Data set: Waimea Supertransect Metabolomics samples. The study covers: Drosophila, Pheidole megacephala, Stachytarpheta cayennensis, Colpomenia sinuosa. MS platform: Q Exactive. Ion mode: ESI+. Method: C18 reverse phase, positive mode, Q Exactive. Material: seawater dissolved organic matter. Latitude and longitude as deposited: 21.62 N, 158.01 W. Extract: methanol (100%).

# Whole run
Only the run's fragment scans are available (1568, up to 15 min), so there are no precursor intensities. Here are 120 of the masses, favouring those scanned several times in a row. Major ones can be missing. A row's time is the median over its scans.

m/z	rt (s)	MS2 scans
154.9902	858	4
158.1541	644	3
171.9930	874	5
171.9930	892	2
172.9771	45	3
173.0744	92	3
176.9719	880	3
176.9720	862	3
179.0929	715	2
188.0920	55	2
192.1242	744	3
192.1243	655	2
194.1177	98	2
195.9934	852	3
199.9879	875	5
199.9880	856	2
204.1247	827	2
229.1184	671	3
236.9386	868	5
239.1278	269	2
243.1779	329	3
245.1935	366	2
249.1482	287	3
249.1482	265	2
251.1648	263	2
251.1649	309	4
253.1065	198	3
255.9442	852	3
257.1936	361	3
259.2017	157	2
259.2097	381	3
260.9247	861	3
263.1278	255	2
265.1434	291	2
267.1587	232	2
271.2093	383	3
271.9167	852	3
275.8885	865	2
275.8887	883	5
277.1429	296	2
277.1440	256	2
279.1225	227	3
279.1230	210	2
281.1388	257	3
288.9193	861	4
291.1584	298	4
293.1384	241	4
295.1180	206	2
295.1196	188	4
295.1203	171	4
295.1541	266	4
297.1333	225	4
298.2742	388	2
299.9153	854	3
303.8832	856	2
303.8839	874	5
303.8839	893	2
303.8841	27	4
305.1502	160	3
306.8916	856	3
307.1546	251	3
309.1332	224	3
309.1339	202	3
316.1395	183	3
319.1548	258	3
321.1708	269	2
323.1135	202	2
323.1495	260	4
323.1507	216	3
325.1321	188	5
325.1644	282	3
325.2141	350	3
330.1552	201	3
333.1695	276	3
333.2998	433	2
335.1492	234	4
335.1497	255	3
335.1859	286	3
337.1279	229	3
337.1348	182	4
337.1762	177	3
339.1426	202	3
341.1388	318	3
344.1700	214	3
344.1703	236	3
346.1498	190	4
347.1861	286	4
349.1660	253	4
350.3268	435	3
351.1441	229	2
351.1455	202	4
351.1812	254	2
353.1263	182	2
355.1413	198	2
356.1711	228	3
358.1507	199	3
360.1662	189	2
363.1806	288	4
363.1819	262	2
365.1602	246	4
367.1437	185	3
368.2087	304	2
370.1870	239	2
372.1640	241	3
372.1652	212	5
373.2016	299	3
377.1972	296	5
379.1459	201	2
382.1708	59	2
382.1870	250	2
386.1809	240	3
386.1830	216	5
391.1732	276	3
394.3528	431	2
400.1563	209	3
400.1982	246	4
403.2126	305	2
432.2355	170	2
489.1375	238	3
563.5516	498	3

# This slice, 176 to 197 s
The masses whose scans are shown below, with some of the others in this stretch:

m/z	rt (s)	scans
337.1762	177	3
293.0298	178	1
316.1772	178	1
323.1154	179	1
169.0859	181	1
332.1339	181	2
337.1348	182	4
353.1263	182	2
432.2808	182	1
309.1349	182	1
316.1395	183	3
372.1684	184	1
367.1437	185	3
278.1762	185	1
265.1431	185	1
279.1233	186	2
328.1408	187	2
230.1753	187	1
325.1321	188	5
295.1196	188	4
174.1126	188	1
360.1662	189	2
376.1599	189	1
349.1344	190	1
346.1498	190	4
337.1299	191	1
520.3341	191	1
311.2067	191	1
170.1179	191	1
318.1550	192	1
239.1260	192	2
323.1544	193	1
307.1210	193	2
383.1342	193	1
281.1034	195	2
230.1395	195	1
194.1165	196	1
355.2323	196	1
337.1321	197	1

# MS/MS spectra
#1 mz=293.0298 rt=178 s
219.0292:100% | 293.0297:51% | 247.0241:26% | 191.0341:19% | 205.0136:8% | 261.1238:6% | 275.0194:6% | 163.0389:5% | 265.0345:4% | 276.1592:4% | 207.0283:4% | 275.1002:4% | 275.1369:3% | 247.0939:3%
C13H9O8+; most likely C13H8O8 as [M+H]+. No structure assigned. Confidence 0.76.
Peak formulas, by exact mass:
m/z 163.0389 C9H7O3+
m/z 191.0341 C10H7O4+
m/z 219.0292 C11H7O5+ (loss of C2H2O3)
m/z 247.0241 C12H7O6+ (loss of CH2O2)
m/z 265.0345 C12H9O7+ (loss of CO)
m/z 275.0194 C13H7O7+ (loss of H2O)
m/z 293.0297 C13H9O8+ (precursor)

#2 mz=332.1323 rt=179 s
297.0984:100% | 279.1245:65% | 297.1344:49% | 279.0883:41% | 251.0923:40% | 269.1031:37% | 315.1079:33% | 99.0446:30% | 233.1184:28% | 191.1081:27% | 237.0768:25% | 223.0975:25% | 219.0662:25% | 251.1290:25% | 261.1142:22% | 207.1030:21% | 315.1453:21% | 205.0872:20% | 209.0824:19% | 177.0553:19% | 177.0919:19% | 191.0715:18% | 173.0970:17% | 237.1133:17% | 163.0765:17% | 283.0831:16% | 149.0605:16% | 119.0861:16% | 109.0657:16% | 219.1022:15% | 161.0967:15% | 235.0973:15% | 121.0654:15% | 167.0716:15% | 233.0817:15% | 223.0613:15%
C14H22NO8+; most likely C14H18O8 as [M+NH4]+. No structure assigned. Confidence 0.90.
Peak formulas, by exact mass:
m/z 99.0446 C5H7O2+
m/z 109.0657 C7H9O+
m/z 119.0861 C9H11+
m/z 121.0654 C8H9O+
m/z 149.0605 C9H9O2+
m/z 161.0967 C11H13O+
m/z 163.0765 C10H11O2+
m/z 167.0716 C9H11O3+
m/z 173.0970 C12H13O+
m/z 177.0553 C10H9O3+
m/z 177.0919 C11H13O2+
m/z 191.0715 C11H11O3+
m/z 191.1081 C12H15O2+
m/z 205.0872 C12H13O3+
m/z 207.1030 C12H15O3+
m/z 209.0824 C11H13O4+
m/z 219.0662 C12H11O4+
m/z 219.1022 C13H15O3+
m/z 223.0613 C11H11O5+
m/z 223.0975 C12H15O4+
m/z 233.0817 C13H13O4+
m/z 235.0973 C13H15O4+
m/z 237.0768 C12H13O5+
m/z 237.1133 C13H17O4+ (loss of CH5NO4)
m/z 251.0923 C13H15O5+
m/z 269.1031 C13H17O6+ (loss of CH5NO2)
m/z 279.0883 C14H15O6+ (loss of 2 H2O + NH3)
m/z 283.0831 C13H15O7+
m/z 297.0984 C14H17O7+ (loss of H2O + NH3)
m/z 315.1079 C14H19O8+ (loss of NH3)

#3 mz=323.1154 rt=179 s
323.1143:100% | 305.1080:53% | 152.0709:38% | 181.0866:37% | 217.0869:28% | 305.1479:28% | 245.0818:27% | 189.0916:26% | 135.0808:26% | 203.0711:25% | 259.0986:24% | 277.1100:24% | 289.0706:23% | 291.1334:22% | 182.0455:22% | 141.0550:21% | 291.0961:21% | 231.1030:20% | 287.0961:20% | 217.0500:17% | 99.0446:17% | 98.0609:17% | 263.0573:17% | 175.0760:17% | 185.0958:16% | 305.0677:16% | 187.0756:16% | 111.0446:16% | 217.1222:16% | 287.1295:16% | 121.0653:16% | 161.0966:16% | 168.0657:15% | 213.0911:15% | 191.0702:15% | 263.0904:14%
Ranked ion formulas (unconfirmed): C16H20ClN2O3+, score 0.55. The first would be C16H19ClN2O3 as [M+H]+. Under C16H20ClN2O3+: assigned ions: 305.1080 C16H18ClN2O2+, 287.0961 C16H16ClN2O+, 277.1100 C15H18ClN2O+, 231.1030 C14H15O3+, 217.1222 C14H17O2+, 217.0869 C13H13O3+, 213.0911 C14H13O2+, 203.0711 C12H11O3+, 191.0702 C11H11O3+, 189.0916 C12H13O2+, 187.0756 C12H11O2+, 185.0958 C13H13O+, 181.0866 C10H13O3+, 175.0760 C11H11O2+, 168.0657 C8H10NO3+, 161.0966 C11H13O+, 152.0709 C8H10NO2+, 141.0550 C7H9O3+, 135.0808 C9H11O+, 121.0653 C8H9O+, 111.0446 C6H7O2+, 99.0446 C5H7O2+, 98.0609 C5H8NO+. Mass differences fit 2 H2O to 287.0961, CH2O2 to 277.1100.

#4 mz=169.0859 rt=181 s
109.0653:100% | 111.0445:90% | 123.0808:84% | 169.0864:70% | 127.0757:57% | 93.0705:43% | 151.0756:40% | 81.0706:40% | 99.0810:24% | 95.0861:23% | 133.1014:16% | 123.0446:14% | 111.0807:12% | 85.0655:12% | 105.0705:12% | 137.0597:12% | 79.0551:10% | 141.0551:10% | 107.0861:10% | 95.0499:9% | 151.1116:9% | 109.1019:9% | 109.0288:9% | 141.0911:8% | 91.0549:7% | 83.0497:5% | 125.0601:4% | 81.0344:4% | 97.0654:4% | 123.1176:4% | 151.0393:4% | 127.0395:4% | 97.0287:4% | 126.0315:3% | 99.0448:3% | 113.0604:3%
C9H13O3+; most likely C9H12O3 as [M+H]+. No structure assigned. Confidence 0.81.
Ranked candidates for C9H12O3 [M+H]+:
3-methyl-2-(3-oxobutyl)-2H-furan-5-one, CC(=O)CCC1OC(=O)C=C1C (0.21)
3,5-dimethyl-5-(2-oxopropyl)furan-2-one, CC(=O)CC1(C)C=C(C)C(=O)O1 (0.04)
8-oxaspiro[4.5]decane-7,9-dione, O=C1CC2(CCCC2)CC(=O)O1 (0.03)
other (0.72)
Peak formulas, by exact mass:
m/z 79.0551 C6H7+ (loss of C3H6O3)
m/z 81.0344 C5H5O+ (loss of C4H8O2)
m/z 81.0706 C6H9+ (loss of C3H4O3)
m/z 83.0497 C5H7O+ (loss of C4H6O2)
m/z 85.0655 C5H9O+ (loss of C4H4O2)
m/z 91.0549 C7H7+ (loss of C2H6O3)
m/z 93.0705 C7H9+ (loss of C2H4O3)
m/z 95.0499 C6H7O+ (loss of C3H6O2)
m/z 95.0861 C7H11+ (loss of C2H2O3)
m/z 97.0654 C6H9O+ (loss of C3H4O2)
m/z 99.0810 C6H11O+ (loss of C3H2O2)
m/z 105.0705 C8H9+ (loss of CH2O2 + H2O)
m/z 107.0861 C8H11+ (loss of CH2O3)
m/z 109.0288 C6H5O2+ (loss of C3H8O)
m/z 109.0653 C7H9O+ (loss of C2H4O2)
m/z 111.0445 C6H7O2+ (loss of C3H6O)
m/z 111.0807 C7H11O+ (loss of C2H2O2)
m/z 123.0446 C7H7O2+ (loss of C2H6O)
m/z 123.0808 C8H11O+ (loss of CH2O2)
m/z 125.0601 C7H9O2+ (loss of C2H4O)
m/z 127.0757 C7H11O2+ (loss of C2H2O)
m/z 137.0597 C8H9O2+ (loss of CH4O)
m/z 141.0551 C7H9O3+ (loss of C2H4)
m/z 141.0911 C8H13O2+ (loss of CO)
m/z 151.0756 C9H11O2+ (loss of H2O)
m/z 169.0864 C9H13O3+ (precursor)

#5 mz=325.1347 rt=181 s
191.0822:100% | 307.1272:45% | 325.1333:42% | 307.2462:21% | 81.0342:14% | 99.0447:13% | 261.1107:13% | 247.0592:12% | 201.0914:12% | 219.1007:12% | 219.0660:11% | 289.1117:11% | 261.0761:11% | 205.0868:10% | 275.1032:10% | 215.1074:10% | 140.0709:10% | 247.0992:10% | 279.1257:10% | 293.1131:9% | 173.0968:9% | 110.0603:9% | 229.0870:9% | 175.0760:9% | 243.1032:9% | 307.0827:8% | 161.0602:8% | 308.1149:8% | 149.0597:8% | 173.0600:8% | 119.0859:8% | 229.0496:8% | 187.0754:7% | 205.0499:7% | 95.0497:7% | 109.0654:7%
Probably not a sample metabolite as such: calcium adduct ion, CaC10H27N3O4S+. Confidence 0.59.

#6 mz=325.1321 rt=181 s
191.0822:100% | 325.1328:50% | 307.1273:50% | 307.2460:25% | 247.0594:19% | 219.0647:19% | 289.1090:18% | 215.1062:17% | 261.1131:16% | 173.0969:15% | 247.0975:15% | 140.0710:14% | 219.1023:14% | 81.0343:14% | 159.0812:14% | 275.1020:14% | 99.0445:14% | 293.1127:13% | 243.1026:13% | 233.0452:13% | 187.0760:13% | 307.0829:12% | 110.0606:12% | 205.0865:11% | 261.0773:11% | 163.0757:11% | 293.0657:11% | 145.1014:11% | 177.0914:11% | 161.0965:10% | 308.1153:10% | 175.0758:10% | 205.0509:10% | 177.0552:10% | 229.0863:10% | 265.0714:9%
Probably not a sample metabolite as such: calcium adduct ion, CaC10H26N4O3Cl+. Confidence 0.52.

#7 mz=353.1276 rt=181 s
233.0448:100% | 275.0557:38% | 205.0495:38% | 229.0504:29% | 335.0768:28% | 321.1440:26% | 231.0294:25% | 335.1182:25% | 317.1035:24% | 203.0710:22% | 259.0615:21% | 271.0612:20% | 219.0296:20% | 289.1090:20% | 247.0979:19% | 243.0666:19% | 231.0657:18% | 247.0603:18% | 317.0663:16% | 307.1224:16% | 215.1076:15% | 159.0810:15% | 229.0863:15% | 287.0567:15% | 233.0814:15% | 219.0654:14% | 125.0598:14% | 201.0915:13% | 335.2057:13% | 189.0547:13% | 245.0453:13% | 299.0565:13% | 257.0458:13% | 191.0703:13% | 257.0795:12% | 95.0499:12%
Reads as metal adduct ion. Confidence 0.61.

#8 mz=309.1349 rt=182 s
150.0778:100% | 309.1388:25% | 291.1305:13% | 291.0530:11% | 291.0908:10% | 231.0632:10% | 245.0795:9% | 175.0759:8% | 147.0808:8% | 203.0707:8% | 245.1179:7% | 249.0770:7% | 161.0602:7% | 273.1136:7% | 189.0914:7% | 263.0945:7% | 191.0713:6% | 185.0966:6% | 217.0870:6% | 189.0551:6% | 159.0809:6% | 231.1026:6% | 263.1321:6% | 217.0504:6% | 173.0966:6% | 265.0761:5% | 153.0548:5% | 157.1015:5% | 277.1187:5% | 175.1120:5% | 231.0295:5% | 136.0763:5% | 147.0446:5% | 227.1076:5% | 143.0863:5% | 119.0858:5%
Ion formula probably C16H21O6+. Some main peaks are unassigned, so the spectrum may be mixed.

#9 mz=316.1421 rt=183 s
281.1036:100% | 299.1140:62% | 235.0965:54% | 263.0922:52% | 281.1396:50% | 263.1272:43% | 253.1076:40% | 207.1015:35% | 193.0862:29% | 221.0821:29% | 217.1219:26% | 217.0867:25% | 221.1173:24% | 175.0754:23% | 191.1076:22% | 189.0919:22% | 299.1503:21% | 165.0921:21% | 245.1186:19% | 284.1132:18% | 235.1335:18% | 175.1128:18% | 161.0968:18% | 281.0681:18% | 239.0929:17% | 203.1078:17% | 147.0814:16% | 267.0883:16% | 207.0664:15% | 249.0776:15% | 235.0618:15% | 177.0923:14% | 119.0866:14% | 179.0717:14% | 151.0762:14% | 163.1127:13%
Low-mass fragments fit 163.1127 C11H15O+, 119.0866 C9H11+.

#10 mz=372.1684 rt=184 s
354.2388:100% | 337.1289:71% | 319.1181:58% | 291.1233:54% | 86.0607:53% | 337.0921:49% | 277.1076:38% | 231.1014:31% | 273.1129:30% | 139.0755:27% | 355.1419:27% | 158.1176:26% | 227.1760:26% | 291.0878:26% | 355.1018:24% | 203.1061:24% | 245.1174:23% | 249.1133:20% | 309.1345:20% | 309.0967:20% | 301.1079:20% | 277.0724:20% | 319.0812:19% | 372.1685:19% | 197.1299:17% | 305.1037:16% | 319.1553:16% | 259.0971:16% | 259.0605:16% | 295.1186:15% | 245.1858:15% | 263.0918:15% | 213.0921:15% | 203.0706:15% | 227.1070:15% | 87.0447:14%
Reads as metal adduct ion. Confidence 0.59.

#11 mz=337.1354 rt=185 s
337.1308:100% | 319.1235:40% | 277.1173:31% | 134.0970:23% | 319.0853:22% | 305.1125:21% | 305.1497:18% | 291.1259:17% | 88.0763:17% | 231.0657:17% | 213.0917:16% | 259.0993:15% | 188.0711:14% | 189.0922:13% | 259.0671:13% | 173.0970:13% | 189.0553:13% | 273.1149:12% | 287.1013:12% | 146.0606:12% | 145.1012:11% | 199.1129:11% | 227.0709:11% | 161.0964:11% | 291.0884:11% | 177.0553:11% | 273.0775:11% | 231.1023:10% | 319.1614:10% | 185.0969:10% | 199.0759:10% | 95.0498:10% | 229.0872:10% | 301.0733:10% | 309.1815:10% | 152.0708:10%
Probably not a sample metabolite as such: calcium adduct ion, CaC17H24NO2Na+. Confidence 0.63.

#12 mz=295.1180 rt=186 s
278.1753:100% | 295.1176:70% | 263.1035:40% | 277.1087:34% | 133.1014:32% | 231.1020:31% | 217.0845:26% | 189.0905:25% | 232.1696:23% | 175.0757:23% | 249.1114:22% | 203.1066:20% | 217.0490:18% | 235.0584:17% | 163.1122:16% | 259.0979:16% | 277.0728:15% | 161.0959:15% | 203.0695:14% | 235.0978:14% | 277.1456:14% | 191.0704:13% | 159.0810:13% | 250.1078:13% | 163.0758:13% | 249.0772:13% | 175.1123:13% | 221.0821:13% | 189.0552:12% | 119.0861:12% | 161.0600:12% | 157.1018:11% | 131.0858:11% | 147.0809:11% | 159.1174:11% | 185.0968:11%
Ion formula probably C15H19O6+. Confidence 0.75.
Peak formulas, by exact mass:
m/z 119.0861 C9H11+
m/z 131.0858 C10H11+
m/z 133.1014 C10H13+
m/z 147.0809 C10H11O+
m/z 157.1018 C12H13+
m/z 159.0810 C11H11O+
m/z 159.1174 C12H15+
m/z 161.0600 C10H9O2+
m/z 161.0959 C11H13O+
m/z 163.0758 C10H11O2+
m/z 163.1122 C11H15O+
m/z 175.0757 C11H11O2+
m/z 175.1123 C12H15O+
m/z 185.0968 C13H13O+
m/z 189.0552 C11H9O3+
m/z 191.0704 C11H11O3+
m/z 203.1066 C13H15O2+ (loss of C2H4O4)
m/z 221.0821 C12H13O4+ (loss of C3H6O2)
m/z 231.1020 C14H15O3+ (loss of CH2O2 + H2O)
m/z 235.0978 C13H15O4+ (loss of C2H4O2)
m/z 249.0772 C13H13O5+ (loss of C2H6O)
m/z 259.0979 C15H15O4+ (loss of 2 H2O)
m/z 277.1087 C15H17O5+ (loss of H2O)
m/z 295.1176 C15H19O6+ (precursor)

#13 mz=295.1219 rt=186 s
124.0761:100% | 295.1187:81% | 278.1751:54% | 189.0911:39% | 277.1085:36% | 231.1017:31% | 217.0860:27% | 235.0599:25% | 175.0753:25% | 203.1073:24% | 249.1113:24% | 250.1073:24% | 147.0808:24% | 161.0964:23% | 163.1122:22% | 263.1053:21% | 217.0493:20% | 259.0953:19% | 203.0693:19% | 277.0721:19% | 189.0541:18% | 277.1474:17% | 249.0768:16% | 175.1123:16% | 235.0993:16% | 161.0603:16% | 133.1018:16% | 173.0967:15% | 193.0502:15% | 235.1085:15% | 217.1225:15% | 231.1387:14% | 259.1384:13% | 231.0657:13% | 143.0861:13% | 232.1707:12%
Probably not a sample metabolite as such: calcium adduct ion, CaC12H24O4Na+. Confidence 0.55.

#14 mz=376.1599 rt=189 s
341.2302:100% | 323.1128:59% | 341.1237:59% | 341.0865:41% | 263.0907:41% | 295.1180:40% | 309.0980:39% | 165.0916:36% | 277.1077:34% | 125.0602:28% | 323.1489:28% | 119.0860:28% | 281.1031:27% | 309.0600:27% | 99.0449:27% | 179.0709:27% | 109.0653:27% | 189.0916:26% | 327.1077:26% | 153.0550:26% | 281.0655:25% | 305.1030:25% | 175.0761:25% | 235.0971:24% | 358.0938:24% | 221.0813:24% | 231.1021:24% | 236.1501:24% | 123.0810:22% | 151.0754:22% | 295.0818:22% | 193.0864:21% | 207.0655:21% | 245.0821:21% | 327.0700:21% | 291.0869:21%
Composition C16H26NO9+; not identified further. Confidence 0.98.
Peak formulas, by exact mass:
m/z 99.0449 C5H7O2+
m/z 109.0653 C7H9O+
m/z 119.0860 C9H11+
m/z 123.0810 C8H11O+
m/z 125.0602 C7H9O2+
m/z 151.0754 C9H11O2+
m/z 153.0550 C8H9O3+
m/z 165.0916 C10H13O2+
m/z 175.0761 C11H11O2+
m/z 179.0709 C10H11O3+
m/z 189.0916 C12H13O2+
m/z 193.0864 C11H13O3+
m/z 231.1021 C14H15O3+
m/z 235.0971 C13H15O4+
m/z 236.1501 C10H22NO5+
m/z 245.0821 C14H13O4+
m/z 277.1077 C15H17O5+
m/z 281.0655 C13H13O7+
m/z 281.1031 C14H17O6+
m/z 291.0869 C15H15O6+
m/z 295.0818 C14H15O7+
m/z 295.1180 C15H19O6+
m/z 305.1030 C16H17O6+
m/z 309.0980 C15H17O7+
m/z 323.1128 C16H19O7+ (loss of 2 H2O + NH3)
m/z 327.1077 C15H19O8+
m/z 341.1237 C16H21O8+ (loss of H2O + NH3)

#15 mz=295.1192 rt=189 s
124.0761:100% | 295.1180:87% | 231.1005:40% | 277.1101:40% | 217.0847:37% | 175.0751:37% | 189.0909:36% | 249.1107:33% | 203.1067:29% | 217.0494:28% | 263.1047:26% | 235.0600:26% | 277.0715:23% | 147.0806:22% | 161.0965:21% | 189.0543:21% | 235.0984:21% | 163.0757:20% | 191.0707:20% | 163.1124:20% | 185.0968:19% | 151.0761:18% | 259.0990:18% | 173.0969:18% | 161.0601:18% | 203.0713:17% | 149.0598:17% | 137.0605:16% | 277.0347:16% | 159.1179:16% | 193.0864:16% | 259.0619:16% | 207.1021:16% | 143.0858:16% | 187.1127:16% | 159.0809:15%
Probably not a sample metabolite as such: calcium adduct ion, CaC12H24O4Na+. Confidence 0.55.

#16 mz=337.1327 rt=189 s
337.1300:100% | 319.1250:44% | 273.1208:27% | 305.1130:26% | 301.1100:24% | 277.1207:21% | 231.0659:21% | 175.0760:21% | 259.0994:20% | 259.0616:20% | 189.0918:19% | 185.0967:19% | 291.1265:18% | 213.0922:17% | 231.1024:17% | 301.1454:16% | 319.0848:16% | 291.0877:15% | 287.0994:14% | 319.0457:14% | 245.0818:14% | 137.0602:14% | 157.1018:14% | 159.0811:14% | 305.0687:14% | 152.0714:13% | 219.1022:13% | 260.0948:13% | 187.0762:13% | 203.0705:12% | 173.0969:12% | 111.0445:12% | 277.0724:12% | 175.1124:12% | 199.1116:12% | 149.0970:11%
Low-mass fragments fit 157.1018 C12H13+, 152.0714 C8H10NO2+, 149.0970 C10H13O+.

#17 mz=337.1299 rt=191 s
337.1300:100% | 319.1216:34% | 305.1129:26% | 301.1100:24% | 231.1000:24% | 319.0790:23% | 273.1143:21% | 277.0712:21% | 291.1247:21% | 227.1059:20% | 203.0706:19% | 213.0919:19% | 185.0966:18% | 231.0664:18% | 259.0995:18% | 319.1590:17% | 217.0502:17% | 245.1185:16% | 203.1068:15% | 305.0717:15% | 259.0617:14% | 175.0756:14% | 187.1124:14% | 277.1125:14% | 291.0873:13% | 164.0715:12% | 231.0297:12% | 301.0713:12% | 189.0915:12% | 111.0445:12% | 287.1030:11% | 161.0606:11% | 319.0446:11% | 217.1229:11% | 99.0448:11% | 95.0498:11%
Probably not a sample metabolite as such: calcium adduct ion, CaC14H26O5Na+. Confidence 0.55.

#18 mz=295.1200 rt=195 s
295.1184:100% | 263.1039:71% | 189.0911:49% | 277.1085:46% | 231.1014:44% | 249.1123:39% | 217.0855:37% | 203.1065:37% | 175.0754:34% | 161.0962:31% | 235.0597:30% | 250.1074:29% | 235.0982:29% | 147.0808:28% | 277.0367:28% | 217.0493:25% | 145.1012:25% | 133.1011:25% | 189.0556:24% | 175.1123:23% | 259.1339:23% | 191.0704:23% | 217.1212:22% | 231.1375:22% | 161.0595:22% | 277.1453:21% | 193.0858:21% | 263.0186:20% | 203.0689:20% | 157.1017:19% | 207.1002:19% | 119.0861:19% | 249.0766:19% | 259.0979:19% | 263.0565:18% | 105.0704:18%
Ion formula probably C15H19O6+. Confidence 0.79.
Peak formulas, by exact mass:
m/z 105.0704 C8H9+
m/z 119.0861 C9H11+
m/z 133.1011 C10H13+
m/z 145.1012 C11H13+
m/z 147.0808 C10H11O+
m/z 157.1017 C12H13+
m/z 161.0595 C10H9O2+
m/z 161.0962 C11H13O+
m/z 175.0754 C11H11O2+
m/z 175.1123 C12H15O+
m/z 189.0556 C11H9O3+
m/z 189.0911 C12H13O2+
m/z 191.0704 C11H11O3+
m/z 193.0858 C11H13O3+
m/z 203.1065 C13H15O2+ (loss of C2H4O4)
m/z 217.0493 C12H9O4+
m/z 217.0855 C13H13O3+ (loss of C2H6O3)
m/z 231.1014 C14H15O3+ (loss of CH2O2 + H2O)
m/z 235.0597 C12H11O5+ (loss of C3H8O)
m/z 235.0982 C13H15O4+ (loss of C2H4O2)
m/z 249.0766 C13H13O5+ (loss of C2H6O)
m/z 249.1123 C14H17O4+ (loss of CH2O2)
m/z 259.0979 C15H15O4+ (loss of 2 H2O)
m/z 277.1085 C15H17O5+ (loss of H2O)
m/z 295.1184 C15H19O6+ (precursor)

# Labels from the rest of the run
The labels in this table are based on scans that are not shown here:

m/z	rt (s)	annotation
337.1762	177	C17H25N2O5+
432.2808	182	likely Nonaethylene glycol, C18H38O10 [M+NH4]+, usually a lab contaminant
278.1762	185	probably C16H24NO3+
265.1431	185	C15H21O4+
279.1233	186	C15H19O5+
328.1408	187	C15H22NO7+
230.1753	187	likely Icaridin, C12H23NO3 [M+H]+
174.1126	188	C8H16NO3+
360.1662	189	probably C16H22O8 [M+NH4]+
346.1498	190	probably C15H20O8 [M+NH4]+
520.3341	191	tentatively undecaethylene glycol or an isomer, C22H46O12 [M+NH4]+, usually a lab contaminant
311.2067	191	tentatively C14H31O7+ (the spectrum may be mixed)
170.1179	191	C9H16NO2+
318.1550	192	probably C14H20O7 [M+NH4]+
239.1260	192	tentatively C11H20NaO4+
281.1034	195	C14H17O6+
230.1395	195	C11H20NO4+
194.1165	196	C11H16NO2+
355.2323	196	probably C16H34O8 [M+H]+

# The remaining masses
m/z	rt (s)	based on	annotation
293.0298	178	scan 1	probably C13H8O8 [M+H]+
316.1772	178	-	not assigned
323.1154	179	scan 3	not assigned
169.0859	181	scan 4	probably C9H12O3 [M+H]+
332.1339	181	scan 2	probably C14H18O8 [M+NH4]+
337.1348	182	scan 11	probably a calcium adduct ion
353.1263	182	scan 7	probably a metal adduct ion
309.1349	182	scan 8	tentatively C16H21O6+ (the spectrum may be mixed)
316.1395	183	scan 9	not assigned
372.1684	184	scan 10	probably a metal adduct ion
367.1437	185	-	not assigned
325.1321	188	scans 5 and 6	probably a calcium adduct ion
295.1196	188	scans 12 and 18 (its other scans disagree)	tentatively C15H19O6+
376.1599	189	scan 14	C16H26NO9+
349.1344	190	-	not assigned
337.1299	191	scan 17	probably a calcium adduct ion
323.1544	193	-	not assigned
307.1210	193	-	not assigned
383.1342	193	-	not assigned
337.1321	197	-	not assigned